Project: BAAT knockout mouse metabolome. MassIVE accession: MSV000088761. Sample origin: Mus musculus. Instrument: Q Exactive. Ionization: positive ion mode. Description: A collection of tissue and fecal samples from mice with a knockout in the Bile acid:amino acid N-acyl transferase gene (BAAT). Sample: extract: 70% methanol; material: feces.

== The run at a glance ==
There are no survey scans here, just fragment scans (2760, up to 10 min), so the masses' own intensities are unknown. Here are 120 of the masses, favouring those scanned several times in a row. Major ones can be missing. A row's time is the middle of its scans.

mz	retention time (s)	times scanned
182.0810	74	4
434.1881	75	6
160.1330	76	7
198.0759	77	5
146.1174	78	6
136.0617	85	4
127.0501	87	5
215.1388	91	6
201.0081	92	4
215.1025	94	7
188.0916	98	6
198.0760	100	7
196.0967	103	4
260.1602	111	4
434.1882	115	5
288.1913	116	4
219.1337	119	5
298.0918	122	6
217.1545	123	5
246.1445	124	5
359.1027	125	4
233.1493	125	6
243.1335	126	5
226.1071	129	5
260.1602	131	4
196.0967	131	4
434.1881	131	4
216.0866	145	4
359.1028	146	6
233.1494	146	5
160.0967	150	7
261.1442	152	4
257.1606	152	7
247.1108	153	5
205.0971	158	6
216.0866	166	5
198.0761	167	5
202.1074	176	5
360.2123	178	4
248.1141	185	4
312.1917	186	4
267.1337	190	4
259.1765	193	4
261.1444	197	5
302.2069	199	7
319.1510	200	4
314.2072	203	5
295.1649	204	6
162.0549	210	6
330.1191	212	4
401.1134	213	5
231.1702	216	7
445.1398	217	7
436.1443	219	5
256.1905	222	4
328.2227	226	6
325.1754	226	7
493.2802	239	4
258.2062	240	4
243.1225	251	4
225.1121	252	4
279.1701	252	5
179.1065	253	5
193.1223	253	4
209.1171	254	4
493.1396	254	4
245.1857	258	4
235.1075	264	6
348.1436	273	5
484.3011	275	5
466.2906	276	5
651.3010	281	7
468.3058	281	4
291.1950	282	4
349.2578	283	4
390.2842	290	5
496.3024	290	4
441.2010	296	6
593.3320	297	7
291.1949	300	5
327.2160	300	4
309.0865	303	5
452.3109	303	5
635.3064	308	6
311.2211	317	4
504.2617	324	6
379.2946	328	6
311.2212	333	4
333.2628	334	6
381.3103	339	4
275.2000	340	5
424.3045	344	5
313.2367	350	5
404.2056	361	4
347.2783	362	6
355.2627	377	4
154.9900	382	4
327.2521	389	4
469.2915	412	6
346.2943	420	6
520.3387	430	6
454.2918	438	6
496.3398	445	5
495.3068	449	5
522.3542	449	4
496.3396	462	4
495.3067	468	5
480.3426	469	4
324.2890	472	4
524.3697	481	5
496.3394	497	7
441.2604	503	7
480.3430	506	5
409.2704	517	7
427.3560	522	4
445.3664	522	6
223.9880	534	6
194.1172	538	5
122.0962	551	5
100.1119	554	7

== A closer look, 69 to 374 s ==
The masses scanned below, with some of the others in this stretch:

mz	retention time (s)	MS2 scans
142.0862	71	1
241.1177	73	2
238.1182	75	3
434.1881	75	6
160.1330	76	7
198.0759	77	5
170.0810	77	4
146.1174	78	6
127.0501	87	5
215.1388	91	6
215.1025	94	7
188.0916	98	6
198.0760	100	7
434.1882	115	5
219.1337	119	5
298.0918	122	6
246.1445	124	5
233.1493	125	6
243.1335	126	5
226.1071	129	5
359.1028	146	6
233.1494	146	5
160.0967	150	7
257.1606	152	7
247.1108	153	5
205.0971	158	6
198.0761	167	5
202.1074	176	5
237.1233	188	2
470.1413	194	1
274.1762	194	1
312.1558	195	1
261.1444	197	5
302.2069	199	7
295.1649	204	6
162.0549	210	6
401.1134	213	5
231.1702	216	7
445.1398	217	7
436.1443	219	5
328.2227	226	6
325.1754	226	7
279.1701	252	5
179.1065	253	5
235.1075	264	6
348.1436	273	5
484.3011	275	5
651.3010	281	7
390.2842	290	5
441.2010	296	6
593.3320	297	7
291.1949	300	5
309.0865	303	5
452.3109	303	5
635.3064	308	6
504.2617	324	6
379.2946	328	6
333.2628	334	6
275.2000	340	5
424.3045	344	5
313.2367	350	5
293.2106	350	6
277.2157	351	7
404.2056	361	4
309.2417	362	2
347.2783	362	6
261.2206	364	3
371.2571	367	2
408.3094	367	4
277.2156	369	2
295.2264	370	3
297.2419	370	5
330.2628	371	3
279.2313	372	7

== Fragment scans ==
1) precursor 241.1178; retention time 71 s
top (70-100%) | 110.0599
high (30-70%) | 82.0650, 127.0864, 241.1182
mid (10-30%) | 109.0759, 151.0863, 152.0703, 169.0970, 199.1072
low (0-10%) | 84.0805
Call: Ion formula C11H17N2O4+; adduct and structure open. Estimated probability 0.98.
Peak assignments: m/z 82.0650 C5H8N+; m/z 84.0805 C5H10N+; m/z 109.0759 C6H9N2+; m/z 110.0599 C6H8NO+; m/z 127.0864 C6H11N2O+; m/z 151.0863 C8H11N2O+; m/z 152.0703 C8H10NO2+; m/z 169.0970 C8H13N2O2+; m/z 199.1072 C9H15N2O3+; m/z 241.1182 precursor

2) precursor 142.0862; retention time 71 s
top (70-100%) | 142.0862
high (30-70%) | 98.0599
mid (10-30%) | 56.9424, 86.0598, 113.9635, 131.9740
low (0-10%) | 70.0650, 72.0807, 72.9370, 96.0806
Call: Ion formula C7H12NO2+; adduct and structure open. Estimated probability 0.96.
Peak assignments: m/z 70.0650 C4H8N+; m/z 72.0807 C4H10N+; m/z 86.0598 C4H8NO+; m/z 96.0806 C6H10N+; m/z 98.0599 C5H8NO+; m/z 142.0862 precursor

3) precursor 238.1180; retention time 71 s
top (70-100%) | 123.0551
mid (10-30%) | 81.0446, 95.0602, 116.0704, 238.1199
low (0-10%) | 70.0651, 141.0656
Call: Likely formula C11H15N3O3 ([M+H]+, ion C11H16N3O3+). Estimated probability 0.99. Class: Carboxylic acids and derivatives.
Structure candidates for C11H15N3O3 [M+H]+, most likely first: 21% O=C(O)C1CCCN1C(=O)CCc1c[nH]cn1 (in silico); 79% not listed
Peak assignments: m/z 70.0651 C4H8N+; m/z 81.0446 C4H5N2+; m/z 95.0602 C5H7N2+; m/z 116.0704 C5H10NO2+; m/z 123.0551 C6H7N2O+; m/z 141.0656 C6H9N2O2+; m/z 238.1199 precursor

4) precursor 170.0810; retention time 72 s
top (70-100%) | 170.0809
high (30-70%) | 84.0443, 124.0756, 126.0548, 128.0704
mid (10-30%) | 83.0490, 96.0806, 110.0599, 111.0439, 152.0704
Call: Ion formula C8H12NO3+; adduct and structure open. May be an in-source fragment. Estimated probability 1.00.
Peak assignments: m/z 83.0490 C5H7O+; m/z 84.0443 C4H6NO+; m/z 96.0806 C6H10N+; m/z 110.0599 C6H8NO+; m/z 111.0439 C6H7O2+; m/z 124.0756 C7H10NO+; m/z 126.0548 C6H8NO2+; m/z 128.0704 C6H10NO2+; m/z 152.0704 C8H10NO2+; m/z 170.0809 precursor

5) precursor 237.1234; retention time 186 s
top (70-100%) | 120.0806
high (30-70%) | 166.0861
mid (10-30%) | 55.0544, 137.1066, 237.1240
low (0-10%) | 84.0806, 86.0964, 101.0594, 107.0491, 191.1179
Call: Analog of Glycyl-L-phenylalanine (NCC(=O)NC(Cc1ccccc1)C(=O)O); mass difference +14.0157, +CH2. (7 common, 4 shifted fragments) Likely C12H16N2O3, observed as [M+H]+. The scaffold is a hypothesis.
Peak assignments: m/z 55.0544 C4H7+; m/z 84.0806 C5H10N+; m/z 86.0964 C5H12N+; m/z 101.0594 C5H9O2+; m/z 107.0491 C7H7O+; m/z 120.0806 C8H10N+; m/z 166.0861 C9H12NO2+; m/z 191.1179 C11H15N2O+; m/z 237.1240 precursor

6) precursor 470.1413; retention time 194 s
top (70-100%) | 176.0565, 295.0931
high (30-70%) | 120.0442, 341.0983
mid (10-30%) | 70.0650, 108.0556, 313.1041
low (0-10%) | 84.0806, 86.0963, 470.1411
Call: Likely formula C20H19N7O7 ([M+H]+, ion C20H20N7O7+). Estimated probability 0.95.
Structure candidates for C20H19N7O7 [M+H]+, most likely first: 45% N=c1nc(O)c2nc(CN(C=O)c3ccc(C(=O)NC(CCC(=O)O)C(=O)O)cc3)cnc2[nH]1; 55% not listed
Peak assignments: m/z 70.0650 C4H8N+; m/z 84.0806 C5H10N+; m/z 86.0963 C5H12N+; m/z 108.0556 C5H6N3+; m/z 120.0442 C7H6NO+; m/z 176.0565 C7H6N5O+; m/z 313.1041 C14H13N6O3+; m/z 341.0983 C15H13N6O4+; m/z 470.1411 precursor

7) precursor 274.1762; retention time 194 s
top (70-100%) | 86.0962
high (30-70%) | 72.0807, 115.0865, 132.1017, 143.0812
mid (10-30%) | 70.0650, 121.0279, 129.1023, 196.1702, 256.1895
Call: Likely formula C12H23N3O4 ([M+H]+, ion C12H24N3O4+). Estimated probability 0.96.
Structure candidates for C12H23N3O4 [M+H]+, most likely first: 12% Ala-Ala-Leu, CC(C)CC(NC(=O)C(C)NC(=O)C(C)N)C(=O)O; 9% Ala-Ala-Ile, CCC(C)C(NC(=O)C(C)NC(=O)C(C)N)C(=O)O; 79% not listed
Peak assignments: m/z 70.0650 C4H8N+; m/z 72.0807 C4H10N+; m/z 86.0962 C5H12N+; m/z 115.0865 C5H11N2O+; m/z 121.0279 C7H5O2+; m/z 129.1023 C6H13N2O+; m/z 132.1017 C6H14NO2+; m/z 143.0812 C6H11N2O2+

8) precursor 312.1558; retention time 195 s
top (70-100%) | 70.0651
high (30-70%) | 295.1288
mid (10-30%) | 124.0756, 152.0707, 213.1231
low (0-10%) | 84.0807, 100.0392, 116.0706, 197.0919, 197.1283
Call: Likely formula C14H21N3O5 ([M+H]+, ion C14H22N3O5+). Estimated probability 0.95. Class: Carboxylic acids and derivatives.
Structure candidates for C14H21N3O5 [M+H]+, most likely first: 21% NC(=O)CCC(=O)N1CCCC1C(=O)N1CCCC1C(=O)O (in silico); 79% not listed
Peak assignments: m/z 70.0651 C4H8N+; m/z 84.0807 C5H10N+; m/z 100.0392 C4H6NO2+; m/z 116.0706 C5H10NO2+; m/z 124.0756 C7H10NO+; m/z 152.0707 C8H10NO2+; m/z 197.0919 C9H13N2O3+; m/z 197.1283 C10H17N2O2+; m/z 213.1231 C10H17N2O3+; m/z 295.1288 C14H19N2O5+

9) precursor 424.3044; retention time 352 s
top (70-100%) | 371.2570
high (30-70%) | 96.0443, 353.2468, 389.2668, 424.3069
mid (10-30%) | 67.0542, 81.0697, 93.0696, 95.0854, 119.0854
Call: Ion formula C24H42NO5+; adduct and structure open. A better scan would help confirm this. Estimated probability 0.97.
Peak assignments: m/z 67.0542 C5H7+; m/z 81.0697 C6H9+; m/z 93.0696 C7H9+; m/z 95.0854 C7H11+; m/z 119.0854 C9H11+; m/z 353.2468 C24H33O2+; m/z 371.2570 C24H35O3+; m/z 389.2668 C24H37O4+; m/z 424.3069 precursor

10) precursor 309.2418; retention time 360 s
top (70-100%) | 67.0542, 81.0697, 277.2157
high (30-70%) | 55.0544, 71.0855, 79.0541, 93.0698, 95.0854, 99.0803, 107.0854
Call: Ion formula C19H33O3+; adduct and structure open. Estimated probability 1.00.
Peak assignments: m/z 55.0544 C4H7+; m/z 67.0542 C5H7+; m/z 71.0855 C5H11+; m/z 79.0541 C6H7+; m/z 81.0697 C6H9+; m/z 93.0698 C7H9+; m/z 95.0854 C7H11+; m/z 99.0803 C6H11O+; m/z 107.0854 C8H11+; m/z 277.2157 C18H29O2+

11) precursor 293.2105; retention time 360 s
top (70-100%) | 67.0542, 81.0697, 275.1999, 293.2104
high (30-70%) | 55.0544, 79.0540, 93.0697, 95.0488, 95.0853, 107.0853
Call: Ion formula C18H29O3+; adduct and structure open. Estimated probability 1.00. Class: Fatty Acyls.
Peak assignments: m/z 55.0544 C4H7+; m/z 67.0542 C5H7+; m/z 79.0540 C6H7+; m/z 81.0697 C6H9+; m/z 93.0697 C7H9+; m/z 95.0488 C6H7O+; m/z 95.0853 C7H11+; m/z 107.0853 C8H11+; m/z 275.1999 C18H27O2+; m/z 293.2104 precursor

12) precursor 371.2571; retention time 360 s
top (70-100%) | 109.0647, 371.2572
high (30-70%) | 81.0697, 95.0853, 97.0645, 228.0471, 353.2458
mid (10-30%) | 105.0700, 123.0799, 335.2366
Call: The ion is best explained as C24H35O3+.
Peak assignments: m/z 81.0697 C6H9+; m/z 95.0853 C7H11+; m/z 97.0645 C6H9O+; m/z 105.0700 C8H9+; m/z 109.0647 C7H9O+; m/z 123.0799 C8H11O+; m/z 335.2366 C24H31O+; m/z 353.2458 C24H33O2+; m/z 371.2572 precursor

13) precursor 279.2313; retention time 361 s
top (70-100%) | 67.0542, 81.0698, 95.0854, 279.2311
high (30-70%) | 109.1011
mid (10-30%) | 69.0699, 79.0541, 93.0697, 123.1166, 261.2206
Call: Ion formula C18H31O2+; adduct and structure open. May be an in-source fragment. Estimated probability 1.00.
Peak assignments: m/z 67.0542 C5H7+; m/z 69.0699 C5H9+; m/z 79.0541 C6H7+; m/z 81.0698 C6H9+; m/z 93.0697 C7H9+; m/z 95.0854 C7H11+; m/z 109.1011 C8H13+; m/z 123.1166 C9H15+; m/z 261.2206 C18H29O+; m/z 279.2311 precursor

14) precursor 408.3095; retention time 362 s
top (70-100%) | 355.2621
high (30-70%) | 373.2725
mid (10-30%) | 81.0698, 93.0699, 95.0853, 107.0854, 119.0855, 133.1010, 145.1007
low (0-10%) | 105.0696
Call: Ion formula C24H42NO4+; adduct and structure open. Estimated probability 1.00. Class: Steroids and steroid derivatives.
Structure candidates for C24H38O4 [M+NH4]+, most likely first: 37% Apocholic acid, CC(CCC(=O)O)C1CCC2=C3CCC4CC(O)CCC4(C)C3CC(O)C21C; 7% 7alpha-hydroxy-3-oxo-5beta-cholan-24-oate, CC(CCC(=O)O)C1CCC2C3C(O)CC4CC(=O)CCC4(C)C3CCC12C; 56% not listed
Peak assignments: m/z 81.0698 C6H9+; m/z 93.0699 C7H9+; m/z 95.0853 C7H11+; m/z 105.0696 C8H9+; m/z 107.0854 C8H11+; m/z 119.0855 C9H11+; m/z 133.1010 C10H13+; m/z 145.1007 C11H13+; m/z 355.2621 C24H35O2+; m/z 373.2725 C24H37O3+

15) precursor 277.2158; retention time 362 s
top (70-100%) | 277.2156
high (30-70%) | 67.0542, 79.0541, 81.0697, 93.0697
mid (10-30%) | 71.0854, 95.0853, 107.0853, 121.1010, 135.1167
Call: Ion formula C18H29O2+; adduct and structure open. Estimated probability 1.00.
Peak assignments: m/z 67.0542 C5H7+; m/z 71.0854 C5H11+; m/z 79.0541 C6H7+; m/z 81.0697 C6H9+; m/z 93.0697 C7H9+; m/z 95.0853 C7H11+; m/z 107.0853 C8H11+; m/z 121.1010 C9H13+; m/z 135.1167 C10H15+; m/z 277.2156 precursor

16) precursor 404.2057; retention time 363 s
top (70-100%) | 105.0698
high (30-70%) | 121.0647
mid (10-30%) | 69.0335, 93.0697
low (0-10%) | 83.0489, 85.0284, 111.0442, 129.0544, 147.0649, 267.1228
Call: Likely formula C22H26O6 ([M+NH4]+, ion C22H30NO6+). Estimated probability 0.96.
Structure candidates for C22H26O6 [M+NH4]+, most likely first: 47% Cc1ccc(C2OC3COC(c4ccc(C)cc4)OC3C(C(O)CO)O2)cc1; 9% Cc1ccc(C2OCC(C(O)C(O)C3COC(c4ccc(C)cc4)O3)O2)cc1; 4% Cc1ccccc1C1OC2COC(c3ccccc3C)OC2C(C(O)CO)O1; 3% Cc1ccc(C2OCC(C3OC(c4ccc(C)cc4)OC3C(O)CO)O2)cc1; 37% not listed
Peak assignments: m/z 69.0335 C4H5O+; m/z 83.0489 C5H7O+; m/z 85.0284 C4H5O2+; m/z 93.0697 C7H9+; m/z 105.0698 C8H9+; m/z 121.0647 C8H9O+; m/z 129.0544 C6H9O3+; m/z 147.0649 C6H11O4+

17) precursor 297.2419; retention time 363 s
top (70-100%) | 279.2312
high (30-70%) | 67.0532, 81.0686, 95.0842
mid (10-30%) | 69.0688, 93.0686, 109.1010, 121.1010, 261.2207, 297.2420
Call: Ion formula C18H33O3+; adduct and structure open. Estimated probability 1.00.
Peak assignments: m/z 67.0532 C5H7+; m/z 69.0688 C5H9+; m/z 109.1010 C8H13+; m/z 121.1010 C9H13+; m/z 261.2207 C18H29O+; m/z 279.2312 C18H31O2+; m/z 297.2420 precursor

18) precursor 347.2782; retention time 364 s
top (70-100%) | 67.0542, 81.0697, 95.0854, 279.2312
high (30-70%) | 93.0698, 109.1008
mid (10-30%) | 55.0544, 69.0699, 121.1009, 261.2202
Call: Likely formula C19H38O5 ([M+H]+, ion C19H39O5+). Estimated probability 0.98. Class: Fatty Acyls.
Peak assignments: m/z 55.0544 C4H7+; m/z 67.0542 C5H7+; m/z 69.0699 C5H9+; m/z 81.0697 C6H9+; m/z 93.0698 C7H9+; m/z 95.0854 C7H11+; m/z 109.1008 C8H13+; m/z 121.1009 C9H13+; m/z 261.2202 C18H29O+; m/z 279.2312 C18H31O2+

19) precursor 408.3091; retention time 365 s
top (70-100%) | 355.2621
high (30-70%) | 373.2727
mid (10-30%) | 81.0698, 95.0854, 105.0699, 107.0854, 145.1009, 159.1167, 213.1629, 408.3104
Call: Ion formula C24H42NO4+; adduct and structure open. Estimated probability 1.00. Class: Steroids and steroid derivatives.
Structure candidates for C24H38O4 [M+NH4]+, most likely first: 37% Apocholic acid, CC(CCC(=O)O)C1CCC2=C3CCC4CC(O)CCC4(C)C3CC(O)C21C; 7% 7alpha-hydroxy-3-oxo-5beta-cholan-24-oate, CC(CCC(=O)O)C1CCC2C3C(O)CC4CC(=O)CCC4(C)C3CCC12C; 56% not listed
Peak assignments: m/z 81.0698 C6H9+; m/z 95.0854 C7H11+; m/z 105.0699 C8H9+; m/z 107.0854 C8H11+; m/z 145.1009 C11H13+; m/z 159.1167 C12H15+; m/z 213.1629 C16H21+; m/z 355.2621 C24H35O2+; m/z 373.2727 C24H37O3+; m/z 408.3104 precursor

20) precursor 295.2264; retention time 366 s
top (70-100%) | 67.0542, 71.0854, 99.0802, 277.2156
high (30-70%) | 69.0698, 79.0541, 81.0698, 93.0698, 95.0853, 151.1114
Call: Ion formula C18H31O3+; adduct and structure open. Estimated probability 1.00.
Peak assignments: m/z 67.0542 C5H7+; m/z 69.0698 C5H9+; m/z 71.0854 C5H11+; m/z 79.0541 C6H7+; m/z 81.0698 C6H9+; m/z 93.0698 C7H9+; m/z 95.0853 C7H11+; m/z 99.0802 C6H11O+; m/z 151.1114 C10H15O+; m/z 277.2156 C18H29O2+

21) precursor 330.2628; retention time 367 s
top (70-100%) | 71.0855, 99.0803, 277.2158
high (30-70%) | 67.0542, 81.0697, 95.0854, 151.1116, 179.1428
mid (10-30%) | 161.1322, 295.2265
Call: Likely formula C18H32O4 ([M+NH4]+, ion C18H36NO4+). Estimated probability 0.98.
Peak assignments: m/z 67.0542 C5H7+; m/z 71.0855 C5H11+; m/z 81.0697 C6H9+; m/z 95.0854 C7H11+; m/z 99.0803 C6H11O+; m/z 151.1116 C10H15O+; m/z 161.1322 C12H17+; m/z 179.1428 C12H19O+; m/z 277.2158 C18H29O2+; m/z 295.2265 C18H31O3+

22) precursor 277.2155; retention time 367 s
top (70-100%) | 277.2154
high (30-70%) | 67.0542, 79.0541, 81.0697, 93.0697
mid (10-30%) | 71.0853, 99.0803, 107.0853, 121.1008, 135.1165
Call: Ion formula C18H29O2+; adduct and structure open. Estimated probability 1.00.
Peak assignments: m/z 67.0542 C5H7+; m/z 71.0853 C5H11+; m/z 79.0541 C6H7+; m/z 81.0697 C6H9+; m/z 93.0697 C7H9+; m/z 99.0803 C6H11O+; m/z 107.0853 C8H11+; m/z 121.1008 C9H13+; m/z 135.1165 C10H15+; m/z 277.2154 precursor

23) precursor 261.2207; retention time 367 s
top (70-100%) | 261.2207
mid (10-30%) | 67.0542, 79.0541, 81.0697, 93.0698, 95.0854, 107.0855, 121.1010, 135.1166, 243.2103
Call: Ion formula C18H29O+; adduct and structure open. Estimated probability 1.00.
Peak assignments: m/z 67.0542 C5H7+; m/z 79.0541 C6H7+; m/z 81.0697 C6H9+; m/z 93.0698 C7H9+; m/z 95.0854 C7H11+; m/z 107.0855 C8H11+; m/z 121.1010 C9H13+; m/z 135.1166 C10H15+; m/z 243.2103 C18H27+; m/z 261.2207 precursor

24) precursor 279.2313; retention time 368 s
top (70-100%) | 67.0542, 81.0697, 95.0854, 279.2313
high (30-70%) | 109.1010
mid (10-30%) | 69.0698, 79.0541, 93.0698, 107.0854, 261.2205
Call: Ion formula C18H31O2+; adduct and structure open. Estimated probability 1.00.
Peak assignments: m/z 67.0542 C5H7+; m/z 69.0698 C5H9+; m/z 79.0541 C6H7+; m/z 81.0697 C6H9+; m/z 93.0698 C7H9+; m/z 95.0854 C7H11+; m/z 107.0854 C8H11+; m/z 109.1010 C8H13+; m/z 261.2205 C18H29O+; m/z 279.2313 precursor

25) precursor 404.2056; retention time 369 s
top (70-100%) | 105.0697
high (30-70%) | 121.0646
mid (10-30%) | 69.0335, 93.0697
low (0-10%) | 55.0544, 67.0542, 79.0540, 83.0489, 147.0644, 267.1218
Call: Likely formula C22H26O6 ([M+NH4]+, ion C22H30NO6+). Estimated probability 0.94.
Structure candidates for C22H26O6 [M+NH4]+, most likely first: 47% Cc1ccc(C2OC3COC(c4ccc(C)cc4)OC3C(C(O)CO)O2)cc1; 9% Cc1ccc(C2OCC(C(O)C(O)C3COC(c4ccc(C)cc4)O3)O2)cc1; 4% Cc1ccccc1C1OC2COC(c3ccccc3C)OC2C(C(O)CO)O1; 3% Cc1ccc(C2OCC(C3OC(c4ccc(C)cc4)OC3C(O)CO)O2)cc1; 37% not listed
Peak assignments: m/z 55.0544 C4H7+; m/z 67.0542 C5H7+; m/z 69.0335 C4H5O+; m/z 79.0540 C6H7+; m/z 83.0489 C5H7O+; m/z 93.0697 C7H9+; m/z 105.0697 C8H9+; m/z 121.0646 C8H9O+; m/z 147.0644 C6H11O4+; m/z 267.1218 C14H19O5+

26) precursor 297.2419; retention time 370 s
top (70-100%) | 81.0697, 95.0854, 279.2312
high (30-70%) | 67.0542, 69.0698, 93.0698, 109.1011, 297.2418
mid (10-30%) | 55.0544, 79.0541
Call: Ion formula C18H33O3+; adduct and structure open. Estimated probability 1.00.
Peak assignments: m/z 55.0544 C4H7+; m/z 67.0542 C5H7+; m/z 69.0698 C5H9+; m/z 79.0541 C6H7+; m/z 81.0697 C6H9+; m/z 93.0698 C7H9+; m/z 95.0854 C7H11+; m/z 109.1011 C8H13+; m/z 279.2312 C18H31O2+; m/z 297.2418 precursor

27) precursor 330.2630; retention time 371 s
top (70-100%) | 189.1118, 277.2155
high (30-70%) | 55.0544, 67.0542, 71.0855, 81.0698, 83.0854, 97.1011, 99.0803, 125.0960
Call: Likely formula C18H32O4 ([M+NH4]+, ion C18H36NO4+). Estimated probability 0.97. Class: Fatty Acyls.
Peak assignments: m/z 55.0544 C4H7+; m/z 67.0542 C5H7+; m/z 71.0855 C5H11+; m/z 81.0698 C6H9+; m/z 83.0854 C6H11+; m/z 97.1011 C7H13+; m/z 99.0803 C6H11O+; m/z 125.0960 C8H13O+; m/z 189.1118 C9H17O4+; m/z 277.2155 C18H29O2+

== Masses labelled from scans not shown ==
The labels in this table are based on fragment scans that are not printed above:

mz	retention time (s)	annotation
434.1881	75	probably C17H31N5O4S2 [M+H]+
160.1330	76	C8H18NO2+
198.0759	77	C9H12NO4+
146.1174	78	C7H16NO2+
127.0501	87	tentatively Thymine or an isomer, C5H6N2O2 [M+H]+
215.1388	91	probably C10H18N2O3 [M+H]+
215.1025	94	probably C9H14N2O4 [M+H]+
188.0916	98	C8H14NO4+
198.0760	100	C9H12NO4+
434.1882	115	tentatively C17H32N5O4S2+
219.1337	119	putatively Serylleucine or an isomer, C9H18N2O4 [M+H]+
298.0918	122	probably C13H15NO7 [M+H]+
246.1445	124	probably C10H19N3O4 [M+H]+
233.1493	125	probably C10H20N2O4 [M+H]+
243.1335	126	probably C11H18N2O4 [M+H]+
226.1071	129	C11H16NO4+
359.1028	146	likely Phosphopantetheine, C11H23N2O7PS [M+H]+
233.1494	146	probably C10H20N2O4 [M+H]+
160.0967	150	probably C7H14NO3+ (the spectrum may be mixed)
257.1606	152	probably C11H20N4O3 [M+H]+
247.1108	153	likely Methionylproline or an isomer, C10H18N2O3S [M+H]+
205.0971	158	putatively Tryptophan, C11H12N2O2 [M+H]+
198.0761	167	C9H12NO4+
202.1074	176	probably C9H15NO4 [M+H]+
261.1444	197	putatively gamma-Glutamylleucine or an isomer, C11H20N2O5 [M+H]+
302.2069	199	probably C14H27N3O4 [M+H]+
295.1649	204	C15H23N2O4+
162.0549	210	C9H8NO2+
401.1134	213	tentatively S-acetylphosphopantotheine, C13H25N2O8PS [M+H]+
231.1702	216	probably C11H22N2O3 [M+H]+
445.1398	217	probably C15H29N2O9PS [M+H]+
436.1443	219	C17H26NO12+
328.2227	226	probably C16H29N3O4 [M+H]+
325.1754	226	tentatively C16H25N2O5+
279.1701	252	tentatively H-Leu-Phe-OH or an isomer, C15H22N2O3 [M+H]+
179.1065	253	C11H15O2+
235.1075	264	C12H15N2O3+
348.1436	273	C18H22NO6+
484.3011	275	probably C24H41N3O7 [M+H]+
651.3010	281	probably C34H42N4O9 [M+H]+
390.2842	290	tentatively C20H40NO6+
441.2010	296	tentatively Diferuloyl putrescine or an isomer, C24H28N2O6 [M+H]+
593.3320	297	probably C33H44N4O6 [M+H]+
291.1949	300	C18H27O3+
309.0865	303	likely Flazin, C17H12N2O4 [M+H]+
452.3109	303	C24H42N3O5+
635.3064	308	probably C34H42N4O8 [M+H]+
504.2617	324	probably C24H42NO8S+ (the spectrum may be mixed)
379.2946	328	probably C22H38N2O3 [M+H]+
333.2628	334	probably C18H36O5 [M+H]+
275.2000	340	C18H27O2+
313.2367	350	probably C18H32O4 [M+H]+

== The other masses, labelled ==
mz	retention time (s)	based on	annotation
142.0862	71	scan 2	C7H12NO2+
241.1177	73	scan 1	C11H17N2O4+
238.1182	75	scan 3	probably C11H15N3O3 [M+H]+
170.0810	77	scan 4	C8H12NO3+
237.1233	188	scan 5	probably C12H16N2O3 [M+H]+
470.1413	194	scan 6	probably C20H19N7O7 [M+H]+
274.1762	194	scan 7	probably C12H23N3O4 [M+H]+
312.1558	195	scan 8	probably C14H21N3O5 [M+H]+
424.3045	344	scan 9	probably C24H42NO5+
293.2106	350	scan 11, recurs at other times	C18H29O3+ (perhaps background, or a peak's tail)
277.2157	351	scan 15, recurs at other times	C18H29O2+ (perhaps background, or a peak's tail)
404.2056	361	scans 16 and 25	probably C22H26O6 [M+NH4]+
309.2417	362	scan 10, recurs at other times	C19H33O3+ (perhaps background, or a peak's tail)
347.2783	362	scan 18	probably C19H38O5 [M+H]+
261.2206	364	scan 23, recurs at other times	C18H29O+ (perhaps background, or a peak's tail)
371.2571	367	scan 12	C24H35O3+
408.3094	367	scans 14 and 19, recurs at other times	C24H42NO4+ (perhaps background, or a peak's tail)
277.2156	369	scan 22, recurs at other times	C18H29O2+ (perhaps background, or a peak's tail)
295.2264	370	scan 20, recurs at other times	C18H31O3+ (perhaps background, or a peak's tail)
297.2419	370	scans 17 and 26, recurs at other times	C18H33O3+ (perhaps background, or a peak's tail)
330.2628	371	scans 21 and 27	probably C18H32O4 [M+NH4]+
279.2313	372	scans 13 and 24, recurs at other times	C18H31O2+ (perhaps background, or a peak's tail)